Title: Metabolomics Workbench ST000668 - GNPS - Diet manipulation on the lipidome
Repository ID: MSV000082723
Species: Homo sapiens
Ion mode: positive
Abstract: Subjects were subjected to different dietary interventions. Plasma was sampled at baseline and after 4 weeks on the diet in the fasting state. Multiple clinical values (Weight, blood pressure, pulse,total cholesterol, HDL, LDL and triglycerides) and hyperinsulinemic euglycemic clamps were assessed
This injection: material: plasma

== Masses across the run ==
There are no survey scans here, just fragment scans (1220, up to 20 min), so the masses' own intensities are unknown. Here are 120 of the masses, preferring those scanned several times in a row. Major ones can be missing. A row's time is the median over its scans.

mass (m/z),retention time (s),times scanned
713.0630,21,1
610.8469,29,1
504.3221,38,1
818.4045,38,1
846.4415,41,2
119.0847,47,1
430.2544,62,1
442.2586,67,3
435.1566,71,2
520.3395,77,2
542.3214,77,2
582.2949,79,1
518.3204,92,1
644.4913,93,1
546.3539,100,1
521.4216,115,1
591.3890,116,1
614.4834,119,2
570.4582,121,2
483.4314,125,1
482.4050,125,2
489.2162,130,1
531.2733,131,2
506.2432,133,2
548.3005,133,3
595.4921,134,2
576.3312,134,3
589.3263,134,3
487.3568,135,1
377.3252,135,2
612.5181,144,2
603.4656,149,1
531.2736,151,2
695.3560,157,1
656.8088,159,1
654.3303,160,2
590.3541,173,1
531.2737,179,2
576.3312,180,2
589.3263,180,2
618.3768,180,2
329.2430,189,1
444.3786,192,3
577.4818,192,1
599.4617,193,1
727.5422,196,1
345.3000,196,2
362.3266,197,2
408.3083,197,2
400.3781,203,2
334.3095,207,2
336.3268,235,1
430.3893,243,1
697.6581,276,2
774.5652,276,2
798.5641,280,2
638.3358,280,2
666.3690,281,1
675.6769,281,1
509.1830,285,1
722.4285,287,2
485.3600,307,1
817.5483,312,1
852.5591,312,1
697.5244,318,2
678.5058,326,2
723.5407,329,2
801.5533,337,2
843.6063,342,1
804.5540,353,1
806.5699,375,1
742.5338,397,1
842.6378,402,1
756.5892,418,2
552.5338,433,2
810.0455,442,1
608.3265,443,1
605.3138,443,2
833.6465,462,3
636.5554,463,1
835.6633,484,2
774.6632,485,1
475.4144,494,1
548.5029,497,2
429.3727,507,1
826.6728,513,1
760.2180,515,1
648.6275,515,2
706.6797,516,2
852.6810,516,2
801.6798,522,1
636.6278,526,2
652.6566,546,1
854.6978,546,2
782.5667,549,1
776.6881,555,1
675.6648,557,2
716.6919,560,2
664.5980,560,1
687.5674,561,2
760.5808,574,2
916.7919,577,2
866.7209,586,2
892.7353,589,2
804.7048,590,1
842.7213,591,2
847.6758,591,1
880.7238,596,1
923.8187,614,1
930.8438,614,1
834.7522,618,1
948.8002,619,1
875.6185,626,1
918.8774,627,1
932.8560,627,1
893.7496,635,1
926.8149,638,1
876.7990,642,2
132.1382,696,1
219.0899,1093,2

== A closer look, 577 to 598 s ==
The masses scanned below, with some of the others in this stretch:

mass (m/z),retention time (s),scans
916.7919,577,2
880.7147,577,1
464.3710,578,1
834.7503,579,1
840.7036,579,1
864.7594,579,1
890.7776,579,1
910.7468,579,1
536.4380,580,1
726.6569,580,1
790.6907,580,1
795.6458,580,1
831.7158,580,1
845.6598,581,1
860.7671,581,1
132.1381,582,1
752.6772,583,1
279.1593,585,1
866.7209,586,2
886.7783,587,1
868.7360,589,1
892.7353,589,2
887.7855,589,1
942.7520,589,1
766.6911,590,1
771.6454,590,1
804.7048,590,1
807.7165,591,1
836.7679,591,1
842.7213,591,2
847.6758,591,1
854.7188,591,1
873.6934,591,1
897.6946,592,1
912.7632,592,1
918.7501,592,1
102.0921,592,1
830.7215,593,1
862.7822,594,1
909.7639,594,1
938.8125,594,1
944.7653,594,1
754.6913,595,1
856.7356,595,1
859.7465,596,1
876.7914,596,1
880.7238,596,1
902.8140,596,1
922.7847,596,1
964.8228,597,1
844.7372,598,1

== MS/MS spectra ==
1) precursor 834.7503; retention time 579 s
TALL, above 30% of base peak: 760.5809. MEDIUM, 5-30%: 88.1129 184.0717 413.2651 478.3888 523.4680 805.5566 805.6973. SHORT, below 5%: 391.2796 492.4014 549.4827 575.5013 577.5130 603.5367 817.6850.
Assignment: Peaks explained: 523.4680 C33H63O4+, 492.4014 C30H54NO4+, 478.3888 C29H52NO4+. Best ion formula, uncertain: C52H100NO6+. Much of the strong signal is not assigned to this ion.

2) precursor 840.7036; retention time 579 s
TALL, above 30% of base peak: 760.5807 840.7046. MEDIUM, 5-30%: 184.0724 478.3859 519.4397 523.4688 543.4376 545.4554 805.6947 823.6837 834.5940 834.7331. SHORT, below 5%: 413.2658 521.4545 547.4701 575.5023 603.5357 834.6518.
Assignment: Fragments: 823.6837 C53H91O6+, 545.4554 C35H61O4+, 543.4376 C35H59O4+, 523.4688 C33H63O4+, 519.4397 C33H59O4+, 478.3859 C29H52NO4+. Best ion formula, uncertain: C53H94NO6+.

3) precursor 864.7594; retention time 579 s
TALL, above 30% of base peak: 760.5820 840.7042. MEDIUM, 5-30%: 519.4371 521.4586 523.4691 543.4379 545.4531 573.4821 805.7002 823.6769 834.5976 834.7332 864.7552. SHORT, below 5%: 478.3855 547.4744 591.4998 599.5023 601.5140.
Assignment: Best ion formula, uncertain: C53H102NO7+. A better scan would help confirm this. Much of the strong signal is not assigned to this ion.

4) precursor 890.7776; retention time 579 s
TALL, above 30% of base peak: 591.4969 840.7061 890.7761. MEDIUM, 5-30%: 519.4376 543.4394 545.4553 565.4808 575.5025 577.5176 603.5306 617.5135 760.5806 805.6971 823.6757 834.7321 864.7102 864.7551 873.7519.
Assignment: Mass differences fit NH3 to 873.7519. Composition C55H104NO7+; not identified further. A better scan would help confirm this.

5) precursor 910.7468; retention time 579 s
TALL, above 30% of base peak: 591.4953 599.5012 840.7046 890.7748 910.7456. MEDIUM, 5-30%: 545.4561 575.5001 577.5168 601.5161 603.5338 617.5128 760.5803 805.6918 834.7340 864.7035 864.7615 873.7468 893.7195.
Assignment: Mass differences fit C2H6O to 864.7035. Assigned product ions: 840.7046 C53H94NO6+, 617.5128 C39H69O5+, 599.5012 C39H67O4+, 591.4953 C37H67O5+. Best ion formula, uncertain: C57H100NO7+.

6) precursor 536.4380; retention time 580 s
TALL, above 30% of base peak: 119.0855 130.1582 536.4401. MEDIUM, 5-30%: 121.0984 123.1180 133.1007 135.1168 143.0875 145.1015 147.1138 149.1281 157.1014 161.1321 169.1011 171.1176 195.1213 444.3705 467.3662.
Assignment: Fragments with one fitting formula: 145.1015 C11H13+, 135.1168 C10H15+, 133.1007 C10H13+, 130.1582 C8H20N+, 119.0855 C9H11+. Formula: undetermined. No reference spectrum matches.

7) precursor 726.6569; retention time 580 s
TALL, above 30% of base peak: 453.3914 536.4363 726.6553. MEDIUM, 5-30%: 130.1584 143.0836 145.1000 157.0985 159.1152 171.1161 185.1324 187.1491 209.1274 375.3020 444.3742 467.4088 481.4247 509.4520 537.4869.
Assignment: Peaks explained: 537.4869 C34H65O4+, 509.4520 C32H61O4+, 481.4247 C30H57O4+, 467.4088 C29H55O4+, 453.3914 C28H53O4+, 145.1000 C11H13+. Best ion formula, uncertain: C44H88NO6+.

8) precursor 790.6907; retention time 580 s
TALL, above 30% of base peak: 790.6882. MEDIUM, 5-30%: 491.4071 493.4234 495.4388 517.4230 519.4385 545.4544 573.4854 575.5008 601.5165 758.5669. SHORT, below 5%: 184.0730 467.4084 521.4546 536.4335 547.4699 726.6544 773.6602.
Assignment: Fragment formulas: 545.4544 C35H61O4+, 493.4234 C31H57O4+, 491.4071 C31H55O4+. triacylglycerol; TG 46:3; C49H88O6; [M+NH4]+. Sum composition; the individual chains are not resolved.

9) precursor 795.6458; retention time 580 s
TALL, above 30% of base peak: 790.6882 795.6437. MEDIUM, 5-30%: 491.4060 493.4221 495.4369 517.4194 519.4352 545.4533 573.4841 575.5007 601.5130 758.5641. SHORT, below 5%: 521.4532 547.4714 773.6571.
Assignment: Comes out with scan 8, and the two masses fit one molecule, C49H88O6, as [M+NH4]+ there and [M+Na]+ here. That would make the ion C49H88NaO6+.

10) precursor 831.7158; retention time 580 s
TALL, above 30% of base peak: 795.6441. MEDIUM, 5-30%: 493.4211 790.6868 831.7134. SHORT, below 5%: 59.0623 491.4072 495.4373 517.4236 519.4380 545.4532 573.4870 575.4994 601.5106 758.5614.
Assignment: Composition C51H95N2O6+; not identified further. This ion alone may not settle the call. Much of the strong signal is not assigned to this ion.

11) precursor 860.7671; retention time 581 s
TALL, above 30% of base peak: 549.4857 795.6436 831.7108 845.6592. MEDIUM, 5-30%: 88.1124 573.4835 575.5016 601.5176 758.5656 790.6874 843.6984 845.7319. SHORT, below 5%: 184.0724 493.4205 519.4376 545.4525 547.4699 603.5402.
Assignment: Best ion formula, uncertain: C54H102NO6+. A better scan would help confirm this. Much of the strong signal is not assigned to this ion.

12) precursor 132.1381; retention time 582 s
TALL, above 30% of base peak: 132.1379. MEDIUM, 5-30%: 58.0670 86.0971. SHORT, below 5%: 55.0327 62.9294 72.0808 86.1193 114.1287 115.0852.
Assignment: Mass differences fit C2H6O to 86.0971. Peaks explained: 114.1287 C7H16N+, 86.0971 C5H12N+, 72.0808 C4H10N+. Likely formula C7H17NO ([M+H]+, ion C7H18NO+).

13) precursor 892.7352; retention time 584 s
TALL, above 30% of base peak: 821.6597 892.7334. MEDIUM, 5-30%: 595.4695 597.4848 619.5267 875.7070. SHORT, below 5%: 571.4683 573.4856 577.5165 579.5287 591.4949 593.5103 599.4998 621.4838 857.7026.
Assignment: Peaks explained: 875.7070 C57H95O6+, 821.6597 C53H89O6+, 619.5267 C39H71O5+, 597.4848 C39H65O4+. Lipid: TG 54:8 (C57H94O6, [M+NH4]+).

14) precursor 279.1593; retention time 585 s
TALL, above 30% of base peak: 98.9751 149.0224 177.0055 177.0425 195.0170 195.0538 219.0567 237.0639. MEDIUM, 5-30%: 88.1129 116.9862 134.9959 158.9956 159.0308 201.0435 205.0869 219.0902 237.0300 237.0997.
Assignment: Fragments: 205.0869 C12H13O3+, 149.0224 C8H5O3+. Likely formula C16H22O4 ([M+H]+, ion C16H23O4+). Much of the strong signal is not assigned to this ion.

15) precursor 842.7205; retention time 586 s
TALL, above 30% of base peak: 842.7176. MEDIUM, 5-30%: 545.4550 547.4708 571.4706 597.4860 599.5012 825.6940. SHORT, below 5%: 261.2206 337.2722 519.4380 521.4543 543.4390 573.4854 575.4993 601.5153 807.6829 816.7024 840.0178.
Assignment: Assigned product ions: 547.4708 C35H63O4+, 545.4550 C35H61O4+. [M+NH4]+ of TG 50:5, C53H92O6 (rule-based lipid annotation).

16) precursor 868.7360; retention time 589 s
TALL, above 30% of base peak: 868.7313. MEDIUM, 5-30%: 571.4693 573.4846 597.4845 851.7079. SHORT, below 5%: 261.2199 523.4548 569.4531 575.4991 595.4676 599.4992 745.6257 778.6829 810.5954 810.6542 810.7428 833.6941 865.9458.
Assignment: Assigned product ions: 597.4845 C39H65O4+, 573.4846 C37H65O4+, 571.4693 C37H63O4+. [M+NH4]+ of TG 52:6, C55H94O6 (rule-based lipid annotation).

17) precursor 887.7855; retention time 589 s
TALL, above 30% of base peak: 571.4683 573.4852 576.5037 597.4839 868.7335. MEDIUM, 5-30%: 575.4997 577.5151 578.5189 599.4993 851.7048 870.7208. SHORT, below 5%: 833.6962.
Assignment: Composition C56H104NO6+; not identified further. What was isolated is the M+1 isotope of that ion.

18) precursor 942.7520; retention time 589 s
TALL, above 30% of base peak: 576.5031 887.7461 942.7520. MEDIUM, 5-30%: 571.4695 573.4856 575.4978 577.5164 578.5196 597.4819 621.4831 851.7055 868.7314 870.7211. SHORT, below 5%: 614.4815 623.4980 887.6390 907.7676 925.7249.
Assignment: Assigned ions: 887.7461 C59H99O5+, 577.5164 C37H69O4+. Best ion formula, uncertain: C61H100NO6+.

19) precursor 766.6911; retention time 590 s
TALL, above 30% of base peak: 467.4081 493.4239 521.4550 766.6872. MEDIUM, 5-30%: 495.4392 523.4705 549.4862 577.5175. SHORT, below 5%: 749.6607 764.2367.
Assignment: Assigned product ions: 577.5175 C37H69O4+, 549.4862 C35H65O4+, 521.4550 C33H61O4+, 495.4392 C31H59O4+, 493.4239 C31H57O4+, 467.4081 C29H55O4+. [M+NH4]+ of TG 44:1, C47H88O6 (rule-based lipid annotation).

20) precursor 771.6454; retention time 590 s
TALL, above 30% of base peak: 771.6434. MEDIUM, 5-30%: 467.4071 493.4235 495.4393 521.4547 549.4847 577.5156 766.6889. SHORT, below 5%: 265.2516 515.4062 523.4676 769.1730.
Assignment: Comes out with scan 19, and the two masses fit one molecule, C47H88O6, as [M+NH4]+ there and [M+Na]+ here. So this ion is probably C47H88NaO6+.

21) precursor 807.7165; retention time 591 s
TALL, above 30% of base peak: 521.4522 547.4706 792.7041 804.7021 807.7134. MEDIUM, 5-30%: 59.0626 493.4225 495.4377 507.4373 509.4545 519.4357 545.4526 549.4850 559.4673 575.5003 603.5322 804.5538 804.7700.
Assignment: Best ion formula, uncertain: C49H95N2O6+. This ion alone may not settle the call.

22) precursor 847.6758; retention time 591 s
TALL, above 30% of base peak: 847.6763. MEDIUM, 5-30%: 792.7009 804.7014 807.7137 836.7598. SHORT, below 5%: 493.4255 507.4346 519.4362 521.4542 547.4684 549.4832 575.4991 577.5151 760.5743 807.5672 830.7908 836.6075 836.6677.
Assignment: Comes out with scan 15, and the two masses fit one molecule, C53H92O6, as [M+NH4]+ there and [M+Na]+ here. That would make the ion C53H92NaO6+.

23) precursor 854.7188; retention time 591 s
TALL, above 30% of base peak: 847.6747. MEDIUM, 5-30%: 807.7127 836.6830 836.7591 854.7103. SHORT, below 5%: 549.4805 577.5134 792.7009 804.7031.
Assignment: Best ion formula, uncertain: C54H96NO6+. A better scan would help confirm this. Much of the strong signal is not assigned to this ion.

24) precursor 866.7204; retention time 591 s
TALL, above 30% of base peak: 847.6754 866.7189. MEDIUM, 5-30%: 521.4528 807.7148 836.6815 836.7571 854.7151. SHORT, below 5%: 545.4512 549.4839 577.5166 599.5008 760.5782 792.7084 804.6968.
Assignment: Peaks explained: 836.6815 C53H90NO6+, 521.4528 C33H61O4+. Best ion formula, uncertain: C55H96NO6+. Much of the strong signal is not assigned to this ion.

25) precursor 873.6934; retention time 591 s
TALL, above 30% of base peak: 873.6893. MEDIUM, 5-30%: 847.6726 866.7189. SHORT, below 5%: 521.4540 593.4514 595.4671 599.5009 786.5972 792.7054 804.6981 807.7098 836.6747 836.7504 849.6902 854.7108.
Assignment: Comes out with scan 16, and the two masses fit one molecule, C55H94O6, as [M+NH4]+ there and [M+Na]+ here. The ion is then C55H94NaO6+.

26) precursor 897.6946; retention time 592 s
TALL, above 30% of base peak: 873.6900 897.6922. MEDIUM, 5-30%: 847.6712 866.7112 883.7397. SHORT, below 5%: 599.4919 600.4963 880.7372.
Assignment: Elutes with scan 13, and together they fit one molecule, C57H94O6, as [M+NH4]+ there and [M+Na]+ here. The ion is then C57H94NaO6+.

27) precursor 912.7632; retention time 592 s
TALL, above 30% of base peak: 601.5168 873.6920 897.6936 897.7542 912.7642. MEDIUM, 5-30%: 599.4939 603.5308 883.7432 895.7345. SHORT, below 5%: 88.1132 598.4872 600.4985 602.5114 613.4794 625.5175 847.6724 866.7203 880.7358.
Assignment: Mass differences fit NH3 to 895.7345. Best ion formula, uncertain: C57H102NO7+. A better scan would help confirm this.

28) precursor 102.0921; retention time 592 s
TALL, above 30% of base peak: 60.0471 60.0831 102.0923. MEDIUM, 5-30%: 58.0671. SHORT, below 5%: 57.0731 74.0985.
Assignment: Best ion formula, uncertain: C5H12NO+.

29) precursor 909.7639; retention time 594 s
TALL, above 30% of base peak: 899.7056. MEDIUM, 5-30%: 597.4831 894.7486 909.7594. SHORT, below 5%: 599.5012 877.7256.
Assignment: Best ion formula, uncertain: C57H101N2O6+. This ion alone may not settle the call. Much of the strong signal is not assigned to this ion.

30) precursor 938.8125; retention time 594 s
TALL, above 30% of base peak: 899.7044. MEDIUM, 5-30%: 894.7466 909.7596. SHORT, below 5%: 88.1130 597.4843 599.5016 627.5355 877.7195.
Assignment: Best ion formula, uncertain: C60H108NO6+. A better scan would help confirm this. Much of the strong signal is not assigned to this ion.

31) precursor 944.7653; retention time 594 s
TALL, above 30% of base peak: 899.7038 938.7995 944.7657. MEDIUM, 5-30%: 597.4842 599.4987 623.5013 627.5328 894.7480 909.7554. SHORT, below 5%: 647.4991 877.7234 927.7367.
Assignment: Mass differences fit C2H7N to 899.7038. Assigned ions: 894.7480 C57H100NO6+, 623.5013 C41H67O4+, 599.4987 C39H67O4+, 597.4842 C39H65O4+. Composition C61H102NO6+; not identified further.

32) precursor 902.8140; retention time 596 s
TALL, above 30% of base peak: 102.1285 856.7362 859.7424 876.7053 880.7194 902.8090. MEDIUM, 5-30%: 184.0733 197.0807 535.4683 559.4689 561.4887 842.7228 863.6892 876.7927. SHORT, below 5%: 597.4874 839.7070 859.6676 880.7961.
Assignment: Assigned ions: 561.4887 C36H65O4+, 559.4689 C36H63O4+, 535.4683 C34H63O4+, 197.0807 C10H13O4+. Best ion formula, uncertain: C57H108NO6+. Much of the strong signal is not assigned to this ion.

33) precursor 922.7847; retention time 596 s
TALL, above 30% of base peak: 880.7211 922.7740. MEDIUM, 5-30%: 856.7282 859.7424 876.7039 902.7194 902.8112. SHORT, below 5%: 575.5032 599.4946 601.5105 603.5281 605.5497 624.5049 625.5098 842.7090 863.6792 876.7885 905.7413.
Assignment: Best ion formula, uncertain: C59H104NO6+.

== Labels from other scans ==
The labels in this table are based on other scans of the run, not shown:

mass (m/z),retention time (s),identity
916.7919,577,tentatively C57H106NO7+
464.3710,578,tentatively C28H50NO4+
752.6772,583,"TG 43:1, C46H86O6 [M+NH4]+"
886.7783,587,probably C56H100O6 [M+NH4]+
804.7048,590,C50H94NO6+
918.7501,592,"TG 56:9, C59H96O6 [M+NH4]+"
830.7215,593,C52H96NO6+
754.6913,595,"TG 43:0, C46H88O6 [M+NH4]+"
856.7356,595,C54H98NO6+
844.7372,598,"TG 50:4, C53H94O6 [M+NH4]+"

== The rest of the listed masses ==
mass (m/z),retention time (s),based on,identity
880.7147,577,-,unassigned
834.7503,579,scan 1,tentatively C52H100NO6+ (the spectrum may be mixed)
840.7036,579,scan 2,tentatively C53H94NO6+
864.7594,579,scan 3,tentatively C53H102NO7+ (the spectrum may be mixed)
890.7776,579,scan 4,probably C55H104NO7+
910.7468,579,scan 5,tentatively C57H100NO7+
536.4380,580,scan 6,unassigned
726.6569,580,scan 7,tentatively C44H88NO6+
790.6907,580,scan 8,"TG 46:3, C49H88O6 [M+NH4]+"
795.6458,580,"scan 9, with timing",probably [M+Na]+ of the molecule that gives 790.6907 (TG 46:3)
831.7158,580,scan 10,probably C51H95N2O6+ (the spectrum may be mixed)
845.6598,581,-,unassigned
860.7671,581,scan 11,tentatively C54H102NO6+ (the spectrum may be mixed)
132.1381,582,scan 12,probably C7H17NO [M+H]+
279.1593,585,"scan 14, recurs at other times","probably C16H22O4 [M+H]+ (the spectrum may be mixed) (perhaps background, or a peak's tail)"
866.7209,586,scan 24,tentatively C55H96NO6+ (the spectrum may be mixed)
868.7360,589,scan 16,"TG 52:6, C55H94O6 [M+NH4]+"
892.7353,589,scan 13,"TG 54:8, C57H94O6 [M+NH4]+"
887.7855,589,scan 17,perhaps an isotope peak of C56H104NO6+
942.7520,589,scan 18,tentatively C61H100NO6+
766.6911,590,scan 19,"TG 44:1, C47H88O6 [M+NH4]+"
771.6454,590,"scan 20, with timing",probably [M+Na]+ of the molecule that gives 766.6911 (TG 44:1)
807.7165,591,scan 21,tentatively C49H95N2O6+
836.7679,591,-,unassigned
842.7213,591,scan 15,"TG 50:5, C53H92O6 [M+NH4]+"
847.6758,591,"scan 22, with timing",probably [M+Na]+ of the molecule that gives 842.7213 (TG 50:5)
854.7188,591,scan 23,tentatively C54H96NO6+ (the spectrum may be mixed)
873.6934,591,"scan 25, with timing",probably [M+Na]+ of the molecule that gives 868.7360 (TG 52:6)
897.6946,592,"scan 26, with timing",probably [M+Na]+ of the molecule that gives 892.7353 (TG 54:8)
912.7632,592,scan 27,tentatively C57H102NO7+
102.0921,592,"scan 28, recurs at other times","tentatively C5H12NO+ (perhaps background, or a peak's tail)"
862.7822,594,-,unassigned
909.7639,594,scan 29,tentatively C57H101N2O6+ (the spectrum may be mixed)
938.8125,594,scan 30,tentatively C60H108NO6+ (the spectrum may be mixed)
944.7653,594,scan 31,probably C61H102NO6+
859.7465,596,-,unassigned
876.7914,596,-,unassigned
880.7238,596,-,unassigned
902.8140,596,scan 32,tentatively C57H108NO6+ (the spectrum may be mixed)
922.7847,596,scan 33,tentatively C59H104NO6+
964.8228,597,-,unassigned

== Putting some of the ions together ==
- At 580 s, 2 masses probably come from one molecule, TG 46:3 (C49H88O6): 790.6907 [M+NH4]+ and 795.6458 [M+Na]+.
- At 589 s, 2 masses probably come from one molecule, TG 52:6 (C55H94O6): 868.7360 [M+NH4]+ and 873.6934 [M+Na]+.
- At 589 s, 2 masses probably come from one molecule, TG 54:8 (C57H94O6): 892.7353 [M+NH4]+ and 897.6946 [M+Na]+.
- At 590 s, 2 masses probably come from one molecule, TG 44:1 (C47H88O6): 766.6911 [M+NH4]+ and 771.6454 [M+Na]+.
- At 591 s, 2 masses probably come from one molecule, TG 50:5 (C53H92O6): 842.7213 [M+NH4]+ and 847.6758 [M+Na]+.